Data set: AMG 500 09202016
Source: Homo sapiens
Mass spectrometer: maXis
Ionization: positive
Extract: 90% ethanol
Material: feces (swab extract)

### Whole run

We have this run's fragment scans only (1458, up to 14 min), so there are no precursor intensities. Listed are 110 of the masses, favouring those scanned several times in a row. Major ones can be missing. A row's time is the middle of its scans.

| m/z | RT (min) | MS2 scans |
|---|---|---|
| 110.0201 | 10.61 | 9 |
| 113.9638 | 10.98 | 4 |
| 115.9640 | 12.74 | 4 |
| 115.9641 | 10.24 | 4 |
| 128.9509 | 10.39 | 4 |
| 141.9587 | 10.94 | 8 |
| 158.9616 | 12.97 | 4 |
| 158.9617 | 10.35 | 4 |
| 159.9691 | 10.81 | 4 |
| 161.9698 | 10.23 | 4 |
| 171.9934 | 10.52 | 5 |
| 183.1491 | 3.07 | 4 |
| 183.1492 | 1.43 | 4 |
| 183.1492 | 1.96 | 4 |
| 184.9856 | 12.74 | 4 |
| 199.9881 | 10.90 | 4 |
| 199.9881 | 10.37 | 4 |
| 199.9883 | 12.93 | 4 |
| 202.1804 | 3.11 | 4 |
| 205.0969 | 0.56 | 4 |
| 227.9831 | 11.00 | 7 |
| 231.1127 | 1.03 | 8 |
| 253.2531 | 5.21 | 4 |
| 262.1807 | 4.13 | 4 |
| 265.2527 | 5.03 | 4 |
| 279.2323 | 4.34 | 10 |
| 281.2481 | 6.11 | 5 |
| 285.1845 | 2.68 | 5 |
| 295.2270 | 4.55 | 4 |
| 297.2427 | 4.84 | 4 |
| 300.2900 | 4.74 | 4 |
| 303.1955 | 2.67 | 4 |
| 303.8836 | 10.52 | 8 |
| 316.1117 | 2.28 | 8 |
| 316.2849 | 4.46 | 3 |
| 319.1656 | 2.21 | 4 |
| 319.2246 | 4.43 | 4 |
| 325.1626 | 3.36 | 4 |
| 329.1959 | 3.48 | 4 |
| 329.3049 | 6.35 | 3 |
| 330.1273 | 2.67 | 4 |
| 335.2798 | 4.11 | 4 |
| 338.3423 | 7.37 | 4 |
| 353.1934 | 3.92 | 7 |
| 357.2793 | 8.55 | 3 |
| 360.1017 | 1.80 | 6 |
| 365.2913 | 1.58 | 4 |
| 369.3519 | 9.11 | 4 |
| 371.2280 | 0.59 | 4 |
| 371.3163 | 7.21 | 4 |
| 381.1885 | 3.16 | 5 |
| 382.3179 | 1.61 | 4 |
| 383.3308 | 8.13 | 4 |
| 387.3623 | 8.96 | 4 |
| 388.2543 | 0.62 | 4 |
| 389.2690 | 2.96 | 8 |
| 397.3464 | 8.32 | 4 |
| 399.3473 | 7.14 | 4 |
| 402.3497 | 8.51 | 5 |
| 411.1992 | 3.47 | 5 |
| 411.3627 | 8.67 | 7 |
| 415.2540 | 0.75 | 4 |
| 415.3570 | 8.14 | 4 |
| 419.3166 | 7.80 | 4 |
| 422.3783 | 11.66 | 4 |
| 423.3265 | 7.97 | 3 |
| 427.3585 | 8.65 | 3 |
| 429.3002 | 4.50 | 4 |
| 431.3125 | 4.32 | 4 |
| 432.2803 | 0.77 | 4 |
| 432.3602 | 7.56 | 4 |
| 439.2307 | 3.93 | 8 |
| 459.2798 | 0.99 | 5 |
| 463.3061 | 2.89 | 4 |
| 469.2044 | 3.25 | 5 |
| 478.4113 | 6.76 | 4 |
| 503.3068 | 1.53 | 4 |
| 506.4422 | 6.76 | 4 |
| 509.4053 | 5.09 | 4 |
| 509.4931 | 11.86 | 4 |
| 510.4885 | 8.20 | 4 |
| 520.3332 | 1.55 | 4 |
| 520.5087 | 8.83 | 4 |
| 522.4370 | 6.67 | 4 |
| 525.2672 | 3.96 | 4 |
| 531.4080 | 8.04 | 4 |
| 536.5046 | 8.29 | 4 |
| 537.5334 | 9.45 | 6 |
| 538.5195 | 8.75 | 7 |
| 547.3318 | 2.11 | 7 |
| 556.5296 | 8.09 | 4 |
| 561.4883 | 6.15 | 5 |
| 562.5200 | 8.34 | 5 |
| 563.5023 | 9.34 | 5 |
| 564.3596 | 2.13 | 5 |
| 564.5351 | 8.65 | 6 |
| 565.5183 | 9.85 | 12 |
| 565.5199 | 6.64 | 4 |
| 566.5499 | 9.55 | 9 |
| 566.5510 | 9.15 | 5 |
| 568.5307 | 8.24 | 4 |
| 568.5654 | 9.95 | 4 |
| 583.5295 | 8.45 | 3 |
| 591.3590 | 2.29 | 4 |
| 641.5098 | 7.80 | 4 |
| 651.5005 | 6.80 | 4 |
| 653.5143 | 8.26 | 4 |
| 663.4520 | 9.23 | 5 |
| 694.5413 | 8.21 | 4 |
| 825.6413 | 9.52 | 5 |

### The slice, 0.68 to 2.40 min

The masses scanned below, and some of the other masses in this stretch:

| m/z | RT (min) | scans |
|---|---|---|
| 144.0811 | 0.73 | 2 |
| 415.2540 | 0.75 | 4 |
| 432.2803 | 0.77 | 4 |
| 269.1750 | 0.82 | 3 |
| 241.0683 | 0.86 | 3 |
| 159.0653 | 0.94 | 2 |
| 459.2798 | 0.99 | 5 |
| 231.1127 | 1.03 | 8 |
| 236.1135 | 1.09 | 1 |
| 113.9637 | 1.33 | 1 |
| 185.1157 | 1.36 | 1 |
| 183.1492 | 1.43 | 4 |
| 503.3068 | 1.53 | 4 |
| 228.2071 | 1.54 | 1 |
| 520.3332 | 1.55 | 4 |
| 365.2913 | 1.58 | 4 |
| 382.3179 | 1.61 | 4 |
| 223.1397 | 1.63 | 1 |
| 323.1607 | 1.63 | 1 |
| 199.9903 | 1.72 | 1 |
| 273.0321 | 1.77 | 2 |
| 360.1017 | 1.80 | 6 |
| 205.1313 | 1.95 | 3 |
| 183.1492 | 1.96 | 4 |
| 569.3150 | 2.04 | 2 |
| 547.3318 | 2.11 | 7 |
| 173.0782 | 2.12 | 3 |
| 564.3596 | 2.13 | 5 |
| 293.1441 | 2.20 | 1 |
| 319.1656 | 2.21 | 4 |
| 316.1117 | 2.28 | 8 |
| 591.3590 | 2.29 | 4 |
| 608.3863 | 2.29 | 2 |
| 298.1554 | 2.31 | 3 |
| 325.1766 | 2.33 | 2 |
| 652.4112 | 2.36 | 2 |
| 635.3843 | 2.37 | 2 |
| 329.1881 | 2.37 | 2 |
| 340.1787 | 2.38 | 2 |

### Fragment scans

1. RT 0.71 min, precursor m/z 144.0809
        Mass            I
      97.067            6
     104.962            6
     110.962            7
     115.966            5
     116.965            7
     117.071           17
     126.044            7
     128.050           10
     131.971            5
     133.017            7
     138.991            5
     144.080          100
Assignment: Tentative composition C10H10N+.

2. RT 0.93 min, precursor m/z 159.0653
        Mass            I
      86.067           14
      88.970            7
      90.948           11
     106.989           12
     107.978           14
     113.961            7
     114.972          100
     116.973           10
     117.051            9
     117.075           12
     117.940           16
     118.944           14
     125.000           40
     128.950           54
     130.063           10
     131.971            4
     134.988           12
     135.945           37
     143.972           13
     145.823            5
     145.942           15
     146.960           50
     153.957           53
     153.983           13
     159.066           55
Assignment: Tentative composition C7H11O4+. The call may need more than this one scan. Much of the strong signal is not assigned to this ion.

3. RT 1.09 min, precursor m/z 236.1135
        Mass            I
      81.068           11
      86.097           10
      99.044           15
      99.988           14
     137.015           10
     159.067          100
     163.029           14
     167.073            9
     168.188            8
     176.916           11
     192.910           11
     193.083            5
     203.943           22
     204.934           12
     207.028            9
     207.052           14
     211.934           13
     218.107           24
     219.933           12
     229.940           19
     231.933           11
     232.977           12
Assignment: Small ions: 159.067 C8H7N4+, 99.044 C5H7O2+. No confident formula. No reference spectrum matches.

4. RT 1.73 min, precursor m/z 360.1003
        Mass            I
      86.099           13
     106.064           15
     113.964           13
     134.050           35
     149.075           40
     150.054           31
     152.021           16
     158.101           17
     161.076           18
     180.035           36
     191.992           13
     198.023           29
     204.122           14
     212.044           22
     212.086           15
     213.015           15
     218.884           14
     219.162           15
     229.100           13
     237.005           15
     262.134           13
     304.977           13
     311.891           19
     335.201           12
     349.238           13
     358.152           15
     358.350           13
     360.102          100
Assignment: Tentative composition C17H18N3O4S+. A better scan would help confirm this.

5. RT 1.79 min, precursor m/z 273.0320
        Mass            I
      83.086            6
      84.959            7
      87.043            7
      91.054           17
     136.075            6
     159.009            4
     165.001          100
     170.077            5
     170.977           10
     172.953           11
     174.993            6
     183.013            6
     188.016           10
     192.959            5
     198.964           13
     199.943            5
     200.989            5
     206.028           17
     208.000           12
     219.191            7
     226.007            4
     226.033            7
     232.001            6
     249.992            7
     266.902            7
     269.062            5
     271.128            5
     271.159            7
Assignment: Small ions: 91.054 C7H7+. No confident formula. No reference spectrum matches.

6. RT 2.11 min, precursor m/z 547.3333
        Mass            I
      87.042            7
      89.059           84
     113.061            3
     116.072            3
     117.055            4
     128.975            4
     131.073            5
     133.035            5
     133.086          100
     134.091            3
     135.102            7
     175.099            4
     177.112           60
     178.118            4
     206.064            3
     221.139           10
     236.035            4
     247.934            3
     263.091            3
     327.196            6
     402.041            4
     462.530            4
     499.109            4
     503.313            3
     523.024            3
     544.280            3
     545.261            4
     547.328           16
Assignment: [M+H]+ of C24H50O13; best candidate, uncertain: dodecaethylene glycol, OCCOCCOCCOCCOCCOCCOCCOCCOCCOCCOCCOCCO. Estimated probability 0.67.
Annotated peaks: m/z 547.328 C24H51O13+ precursor | m/z 221.139 C10H21O5+ | m/z 177.112 C8H17O4+ | m/z 135.102 C6H15O3+ | m/z 133.086 C6H13O3+ | m/z 89.059 C4H9O2+
Possible structures for C24H50O13 [M+H]+ (probability): dodecaethylene glycol, OCCOCCOCCOCCOCCOCCOCCOCCOCCOCCOCCOCCO (0.67) | other (0.33)

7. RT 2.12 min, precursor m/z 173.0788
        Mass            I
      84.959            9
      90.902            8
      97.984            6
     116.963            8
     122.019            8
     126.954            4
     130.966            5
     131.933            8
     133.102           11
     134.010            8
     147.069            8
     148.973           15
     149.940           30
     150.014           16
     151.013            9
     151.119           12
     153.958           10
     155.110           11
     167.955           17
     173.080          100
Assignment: Tentative composition C6H14NaO4+. The call may need more than this one scan. Much of the strong signal is not assigned to this ion.

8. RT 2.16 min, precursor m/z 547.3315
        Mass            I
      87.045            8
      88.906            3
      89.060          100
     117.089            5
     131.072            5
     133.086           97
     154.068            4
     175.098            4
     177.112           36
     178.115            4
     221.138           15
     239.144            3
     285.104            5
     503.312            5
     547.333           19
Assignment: [M+H]+ of C24H50O13; best candidate, uncertain: dodecaethylene glycol, OCCOCCOCCOCCOCCOCCOCCOCCOCCOCCOCCOCCO. Estimated probability 0.68.
Annotated peaks: m/z 547.333 C24H51O13+ precursor | m/z 221.138 C10H21O5+ | m/z 177.112 C8H17O4+ | m/z 133.086 C6H13O3+ | m/z 89.060 C4H9O2+
Possible structures for C24H50O13 [M+H]+ (probability): dodecaethylene glycol, OCCOCCOCCOCCOCCOCCOCCOCCOCCOCCOCCOCCO (0.68) | other (0.32)

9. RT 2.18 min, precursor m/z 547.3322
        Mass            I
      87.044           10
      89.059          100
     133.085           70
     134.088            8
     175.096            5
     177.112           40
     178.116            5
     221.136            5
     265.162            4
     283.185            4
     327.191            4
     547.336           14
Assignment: [M+H]+ of C24H50O13; best candidate, uncertain: dodecaethylene glycol, OCCOCCOCCOCCOCCOCCOCCOCCOCCOCCOCCOCCO. Estimated probability 0.68. Likely class: Organooxygen compounds.
Annotated peaks: m/z 547.336 C24H51O13+ precursor | m/z 177.112 C8H17O4+ | m/z 175.096 C8H15O4+ | m/z 133.085 C6H13O3+ | m/z 89.059 C4H9O2+ | m/z 87.044 C4H7O2+
Possible structures for C24H50O13 [M+H]+ (probability): dodecaethylene glycol, OCCOCCOCCOCCOCCOCCOCCOCCOCCOCCOCCOCCO (0.68) | other (0.32)

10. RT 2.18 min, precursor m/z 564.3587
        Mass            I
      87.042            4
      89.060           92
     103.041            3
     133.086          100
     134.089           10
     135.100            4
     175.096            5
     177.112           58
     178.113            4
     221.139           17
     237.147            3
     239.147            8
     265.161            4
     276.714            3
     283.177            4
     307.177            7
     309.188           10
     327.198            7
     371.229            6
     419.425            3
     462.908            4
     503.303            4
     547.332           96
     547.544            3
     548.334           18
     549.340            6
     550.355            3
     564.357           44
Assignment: Comes out with scan 6, and the two masses fit one molecule, C24H50O13, as [M+H]+ there and [M+NH4]+ here. Level 3: C24H50O13 | [M+NH4]+ | dodecaethylene glycol or isomer | OCCOCCOCCOCCOCCOCCOCCOCCOCCOCCOCCOCCO.
Annotated peaks: m/z 564.357 C24H54NO13+ precursor | m/z 547.332 C24H51O13+ loss of NH3 | m/z 221.139 C10H21O5+ | m/z 177.112 C8H17O4+ | m/z 175.096 C8H15O4+ | m/z 133.086 C6H13O3+ | m/z 89.060 C4H9O2+

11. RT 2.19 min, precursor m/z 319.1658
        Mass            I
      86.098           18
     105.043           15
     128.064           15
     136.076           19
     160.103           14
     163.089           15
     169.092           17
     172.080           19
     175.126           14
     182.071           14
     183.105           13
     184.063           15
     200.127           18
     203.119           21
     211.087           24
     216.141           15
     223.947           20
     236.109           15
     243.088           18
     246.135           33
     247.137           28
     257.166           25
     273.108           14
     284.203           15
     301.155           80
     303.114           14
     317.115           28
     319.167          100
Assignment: Tentative composition C17H23N2O4+. A better scan would help confirm this.

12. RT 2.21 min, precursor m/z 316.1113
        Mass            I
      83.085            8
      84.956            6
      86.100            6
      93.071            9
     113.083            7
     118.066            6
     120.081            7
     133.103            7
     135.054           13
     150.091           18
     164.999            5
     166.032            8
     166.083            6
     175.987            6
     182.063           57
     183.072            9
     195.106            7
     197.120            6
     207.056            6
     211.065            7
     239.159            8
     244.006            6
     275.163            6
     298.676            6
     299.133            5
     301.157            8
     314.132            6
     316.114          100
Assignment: Small ions: 150.091 C9H12NO+, 120.081 C8H10N+, 113.083 C4H9N4+, 83.085 C6H11+. No confident formula. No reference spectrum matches.

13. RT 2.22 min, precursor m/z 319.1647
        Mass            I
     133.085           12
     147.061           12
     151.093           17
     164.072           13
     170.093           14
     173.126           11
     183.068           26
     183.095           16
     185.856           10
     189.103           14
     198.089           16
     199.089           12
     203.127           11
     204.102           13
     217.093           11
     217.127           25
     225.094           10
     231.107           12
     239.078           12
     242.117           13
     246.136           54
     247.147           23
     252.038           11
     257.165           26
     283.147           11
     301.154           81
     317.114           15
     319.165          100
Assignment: Tentative composition C17H23N2O4+. A better scan would help confirm this.

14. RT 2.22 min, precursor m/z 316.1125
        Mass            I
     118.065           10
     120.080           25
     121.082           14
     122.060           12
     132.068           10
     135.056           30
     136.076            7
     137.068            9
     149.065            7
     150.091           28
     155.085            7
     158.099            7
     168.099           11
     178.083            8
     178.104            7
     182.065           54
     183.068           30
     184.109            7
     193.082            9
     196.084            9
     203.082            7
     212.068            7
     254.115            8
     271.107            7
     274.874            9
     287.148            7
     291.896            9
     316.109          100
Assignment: Small ions: 150.091 C9H12NO+, 136.076 C8H10NO+, 122.060 C7H8NO+, 120.080 C8H10N+, 118.065 C8H8N+. No confident formula. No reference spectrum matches.

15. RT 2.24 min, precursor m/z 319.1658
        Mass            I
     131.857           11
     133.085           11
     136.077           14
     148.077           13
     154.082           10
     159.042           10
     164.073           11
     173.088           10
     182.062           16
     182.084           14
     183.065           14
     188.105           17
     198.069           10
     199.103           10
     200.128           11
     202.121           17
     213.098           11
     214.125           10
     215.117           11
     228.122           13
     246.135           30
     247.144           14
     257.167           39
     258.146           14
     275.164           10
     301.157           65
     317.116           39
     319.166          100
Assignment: Tentative composition C17H23N2O4+. A better scan would help confirm this.

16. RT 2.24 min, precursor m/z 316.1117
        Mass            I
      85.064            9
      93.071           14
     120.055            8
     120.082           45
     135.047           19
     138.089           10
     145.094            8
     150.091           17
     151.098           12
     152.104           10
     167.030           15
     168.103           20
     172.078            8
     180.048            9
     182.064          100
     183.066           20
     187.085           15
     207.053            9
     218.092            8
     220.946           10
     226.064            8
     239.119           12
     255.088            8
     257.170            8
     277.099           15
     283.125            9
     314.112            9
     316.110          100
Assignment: Small ions: 151.098 C7H11N4+. No confident formula. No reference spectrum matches.

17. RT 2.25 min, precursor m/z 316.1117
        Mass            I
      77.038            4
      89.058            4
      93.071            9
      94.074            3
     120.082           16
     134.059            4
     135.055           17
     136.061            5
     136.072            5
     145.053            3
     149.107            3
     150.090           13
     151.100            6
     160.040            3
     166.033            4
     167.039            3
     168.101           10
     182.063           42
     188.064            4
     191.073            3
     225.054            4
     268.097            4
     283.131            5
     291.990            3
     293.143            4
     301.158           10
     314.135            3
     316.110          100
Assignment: [M+H]+ of C16H17N3O2S, probably 5-O-Desmethyl Omeprazole Sulfide, COc1c(C)cnc(CSc2nc3ccc(O)cc3[nH]2)c1C. Estimated probability 0.70.
Annotated peaks: m/z 316.110 C16H18N3O2S+ precursor | m/z 283.131 C16H17N3O2+• | m/z 182.063 C9H12NOS+ from *SCc1ncc(C)c(OC)c1C | m/z 168.101 C9H14NO2+ | m/z 166.033 C8H8NOS+ | m/z 151.100 C9H13NO+• | m/z 149.107 C9H13N2+ | m/z 135.055 C7H7N2O+ from *c1nc2ccc(O)cc2[nH]1 | m/z 120.082 C8H10N+ | m/z 77.038 C6H5+ phenyl
Possible structures for C16H17N3O2S [M+H]+ (probability): 5-O-Desmethyl Omeprazole Sulfide, COc1c(C)cnc(CSc2nc3ccc(O)cc3[nH]2)c1C (0.70) | other (0.30)

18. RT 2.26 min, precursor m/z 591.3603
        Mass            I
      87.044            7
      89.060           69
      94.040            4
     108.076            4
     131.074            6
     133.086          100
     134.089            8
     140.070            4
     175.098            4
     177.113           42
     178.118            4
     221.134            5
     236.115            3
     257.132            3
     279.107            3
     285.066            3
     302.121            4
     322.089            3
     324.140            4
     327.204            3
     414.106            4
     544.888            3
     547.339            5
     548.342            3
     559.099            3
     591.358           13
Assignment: [M+H]+ of C26H54O14, probably HO-PEG13-OH, OCCOCCOCCOCCOCCOCCOCCOCCOCCOCCOCCOCCOCCO. Estimated probability 0.89.
Annotated peaks: m/z 591.358 C26H55O14+ precursor | m/z 177.113 C8H17O4+ from *CCOCCOCCOCCO | m/z 133.086 C6H13O3+ from *CCOCCOCCO | m/z 89.060 C4H9O2+ from *CCOCCO | m/z 87.044 C4H7O2+
Possible structures for C26H54O14 [M+H]+ (probability): HO-PEG13-OH, OCCOCCOCCOCCOCCOCCOCCOCCOCCOCCOCCOCCOCCO (0.89) | other (0.11)

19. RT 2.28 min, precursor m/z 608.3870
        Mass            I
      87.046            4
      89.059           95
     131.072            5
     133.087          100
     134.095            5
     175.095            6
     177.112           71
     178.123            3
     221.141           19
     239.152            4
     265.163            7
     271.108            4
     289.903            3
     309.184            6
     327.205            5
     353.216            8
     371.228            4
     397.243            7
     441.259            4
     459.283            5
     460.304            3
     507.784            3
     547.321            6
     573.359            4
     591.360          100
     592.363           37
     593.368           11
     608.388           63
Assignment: Comes out with scan 18, and the two masses fit one molecule, C26H54O14, as [M+H]+ there and [M+NH4]+ here. [M+NH4]+ of C26H54O14, probably HO-PEG13-OH, OCCOCCOCCOCCOCCOCCOCCOCCOCCOCCOCCOCCOCCO. Estimated probability 0.84.
Annotated peaks: m/z 608.388 C26H58NO14+ precursor | m/z 591.360 C26H55O14+ loss of NH3 | m/z 371.228 C16H35O9+ from *OCCOCCOCCOCCOCCOCCOCCOCCO | m/z 309.184 C21H25O2+ | m/z 221.141 C13H19NO2+• | m/z 177.112 C8H17O4+ from *CCOCCOCCOCCO | m/z 133.087 C6H13O3+ from *CCOCCOCCO | m/z 89.059 C4H9O2+ from *CCOCCO
Possible structures for C26H54O14 [M+NH4]+ (probability): HO-PEG13-OH, OCCOCCOCCOCCOCCOCCOCCOCCOCCOCCOCCOCCOCCO (0.84) | other (0.16)

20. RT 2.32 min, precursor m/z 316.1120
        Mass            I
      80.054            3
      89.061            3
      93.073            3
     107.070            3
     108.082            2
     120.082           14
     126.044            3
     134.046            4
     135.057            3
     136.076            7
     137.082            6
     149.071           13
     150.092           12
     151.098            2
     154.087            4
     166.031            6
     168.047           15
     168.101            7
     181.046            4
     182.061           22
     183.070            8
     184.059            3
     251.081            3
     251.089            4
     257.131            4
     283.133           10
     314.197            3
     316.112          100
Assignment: The ion is C16H18N3O2S+. A better scan would help confirm this.

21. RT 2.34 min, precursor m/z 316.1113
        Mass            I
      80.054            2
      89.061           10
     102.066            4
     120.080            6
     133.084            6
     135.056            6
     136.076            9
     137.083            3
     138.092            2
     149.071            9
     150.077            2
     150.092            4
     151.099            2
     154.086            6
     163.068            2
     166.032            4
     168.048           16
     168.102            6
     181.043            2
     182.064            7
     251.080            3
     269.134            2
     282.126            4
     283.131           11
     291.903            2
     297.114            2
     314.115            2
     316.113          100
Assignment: Tentatively 5-O-Desmethyl Omeprazole Sulfide, COc1c(C)cnc(CSc2nc3ccc(O)cc3[nH]2)c1C or a related isomer (C16H17N3O2S, [M+H]+). Estimated probability 0.50. Likely class: Benzimidazoles.
Annotated peaks: m/z 316.113 C16H18N3O2S+ precursor | m/z 283.131 C16H17N3O2+• | m/z 182.064 C9H12NOS+ | m/z 181.043 C8H9N2OS+ | m/z 168.102 C9H14NO2+ | m/z 168.048 C8H10NOS+ | m/z 166.032 C8H8NOS+ | m/z 154.086 C8H12NO2+ | m/z 151.099 C9H13NO+• | m/z 150.092 C9H12NO+ | m/z 149.071 C8H9N2O+ | m/z 138.092 C8H12NO+ | m/z 137.083 C8H11NO+• | m/z 136.076 C8H10NO+ | m/z 135.056 C7H7N2O+ | m/z 102.066 C3H8N3O+
Possible structures for C16H17N3O2S [M+H]+ (probability): 5-O-Desmethyl Omeprazole Sulfide, COc1c(C)cnc(CSc2nc3ccc(O)cc3[nH]2)c1C (0.40) | Omeprazole 4-desmethylthioether, COc1ccc2nc(SCc3[nH]cc(C)c(=O)c3C)[nH]c2c1 (0.27) | COc1ccc2nc(SCc3nccc(OC)c3C)[nH]c2c1 (0.04) | other (0.29)

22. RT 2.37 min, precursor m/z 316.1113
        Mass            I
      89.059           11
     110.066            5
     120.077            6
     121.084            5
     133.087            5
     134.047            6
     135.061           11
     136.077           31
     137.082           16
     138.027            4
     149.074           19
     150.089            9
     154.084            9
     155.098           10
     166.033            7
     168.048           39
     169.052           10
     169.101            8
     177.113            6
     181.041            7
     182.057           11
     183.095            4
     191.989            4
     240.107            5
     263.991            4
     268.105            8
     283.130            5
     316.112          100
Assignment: Likely formula C16H17N3O2S ([M+H]+, ion C16H18N3O2S+).

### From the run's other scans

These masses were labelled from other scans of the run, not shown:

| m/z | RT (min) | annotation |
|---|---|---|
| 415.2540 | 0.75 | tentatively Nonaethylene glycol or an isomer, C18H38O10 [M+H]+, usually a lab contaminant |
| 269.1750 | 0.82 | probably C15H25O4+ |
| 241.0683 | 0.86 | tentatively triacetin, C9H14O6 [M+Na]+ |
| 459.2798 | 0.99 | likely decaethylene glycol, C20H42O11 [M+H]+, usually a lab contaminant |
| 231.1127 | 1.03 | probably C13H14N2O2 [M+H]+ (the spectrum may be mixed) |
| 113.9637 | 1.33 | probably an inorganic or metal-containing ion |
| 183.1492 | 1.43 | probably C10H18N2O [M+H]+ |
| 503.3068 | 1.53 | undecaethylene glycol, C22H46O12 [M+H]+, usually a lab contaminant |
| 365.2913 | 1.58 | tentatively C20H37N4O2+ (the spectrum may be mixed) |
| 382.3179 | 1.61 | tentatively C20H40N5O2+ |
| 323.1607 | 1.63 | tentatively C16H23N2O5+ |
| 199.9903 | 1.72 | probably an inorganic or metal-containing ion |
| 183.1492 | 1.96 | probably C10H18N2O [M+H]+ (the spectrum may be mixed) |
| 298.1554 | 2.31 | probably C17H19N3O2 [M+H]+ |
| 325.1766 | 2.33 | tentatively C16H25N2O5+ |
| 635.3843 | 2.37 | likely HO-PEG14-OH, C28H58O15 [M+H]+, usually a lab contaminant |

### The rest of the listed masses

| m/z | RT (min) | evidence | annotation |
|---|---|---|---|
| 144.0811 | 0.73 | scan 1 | tentatively C10H10N+ |
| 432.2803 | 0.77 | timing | probably [M+NH4]+ of the molecule that gives 415.2540 (tentatively Nonaethylene glycol or an isomer), usually a lab contaminant |
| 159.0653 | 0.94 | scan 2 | tentatively C7H11O4+ (the spectrum may be mixed) |
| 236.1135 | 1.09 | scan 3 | not assigned |
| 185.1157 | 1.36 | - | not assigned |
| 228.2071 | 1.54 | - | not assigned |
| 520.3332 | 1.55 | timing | probably [M+NH4]+ of the molecule that gives 503.3068 (undecaethylene glycol), usually a lab contaminant |
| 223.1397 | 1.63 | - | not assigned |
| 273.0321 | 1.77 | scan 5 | not assigned |
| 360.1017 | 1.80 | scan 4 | tentatively C17H18N3O4S+ |
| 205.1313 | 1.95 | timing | probably [M+Na]+ of the molecule that gives 183.1492 (C10H18N2O) |
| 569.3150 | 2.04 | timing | probably [M+Na]+ of the molecule that gives 547.3318 (tentatively dodecaethylene glycol), usually a lab contaminant |
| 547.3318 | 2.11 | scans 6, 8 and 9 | tentatively dodecaethylene glycol, C24H50O13 [M+H]+, usually a lab contaminant |
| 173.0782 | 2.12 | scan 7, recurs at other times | tentatively C6H14NaO4+ (the spectrum may be mixed) (perhaps background, or a peak's tail) |
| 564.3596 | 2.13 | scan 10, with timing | probably [M+NH4]+ of the molecule that gives 547.3318 (tentatively dodecaethylene glycol), usually a lab contaminant |
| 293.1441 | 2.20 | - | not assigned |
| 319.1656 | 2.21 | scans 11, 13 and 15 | tentatively C17H23N2O4+ |
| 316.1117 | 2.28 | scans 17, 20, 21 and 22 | likely 5-O-Desmethyl Omeprazole Sulfide, C16H17N3O2S [M+H]+ |
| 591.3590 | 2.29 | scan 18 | likely HO-PEG13-OH, C26H54O14 [M+H]+, usually a lab contaminant |
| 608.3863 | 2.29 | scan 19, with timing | probably [M+NH4]+ of the molecule that gives 591.3590 (likely HO-PEG13-OH), usually a lab contaminant |
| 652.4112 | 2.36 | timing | probably [M+NH4]+ of the molecule that gives 635.3843 (likely HO-PEG14-OH), usually a lab contaminant |
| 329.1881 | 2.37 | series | probably a PEG-type polymer or detergent, one of a series with steps of C2H4O |
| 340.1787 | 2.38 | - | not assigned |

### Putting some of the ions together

- At 0.75 min, 2 masses probably come from one molecule, tentatively Nonaethylene glycol or an isomer (C18H38O10), usually a lab contaminant: 415.2540 [M+H]+ and 432.2803 [M+NH4]+.
- At 1.53 min, 2 masses probably come from one molecule, undecaethylene glycol (C22H46O12), usually a lab contaminant: 503.3068 [M+H]+ and 520.3332 [M+NH4]+.
- At 1.96 min, 2 masses probably come from one molecule, C10H18N2O: 183.1492 [M+H]+ and 205.1313 [M+Na]+.
- At 2.11 min, 3 masses probably come from one molecule, tentatively dodecaethylene glycol (C24H50O13), usually a lab contaminant: 547.3318 [M+H]+, 569.3150 [M+Na]+ and 564.3596 [M+NH4]+.
- At 2.29 min, 2 masses probably come from one molecule, likely HO-PEG13-OH (C26H54O14), usually a lab contaminant: 591.3590 [M+H]+ and 608.3863 [M+NH4]+.
- At 2.37 min, 2 masses probably come from one molecule, likely HO-PEG14-OH (C28H58O15), usually a lab contaminant: 635.3843 [M+H]+ and 652.4112 [M+NH4]+.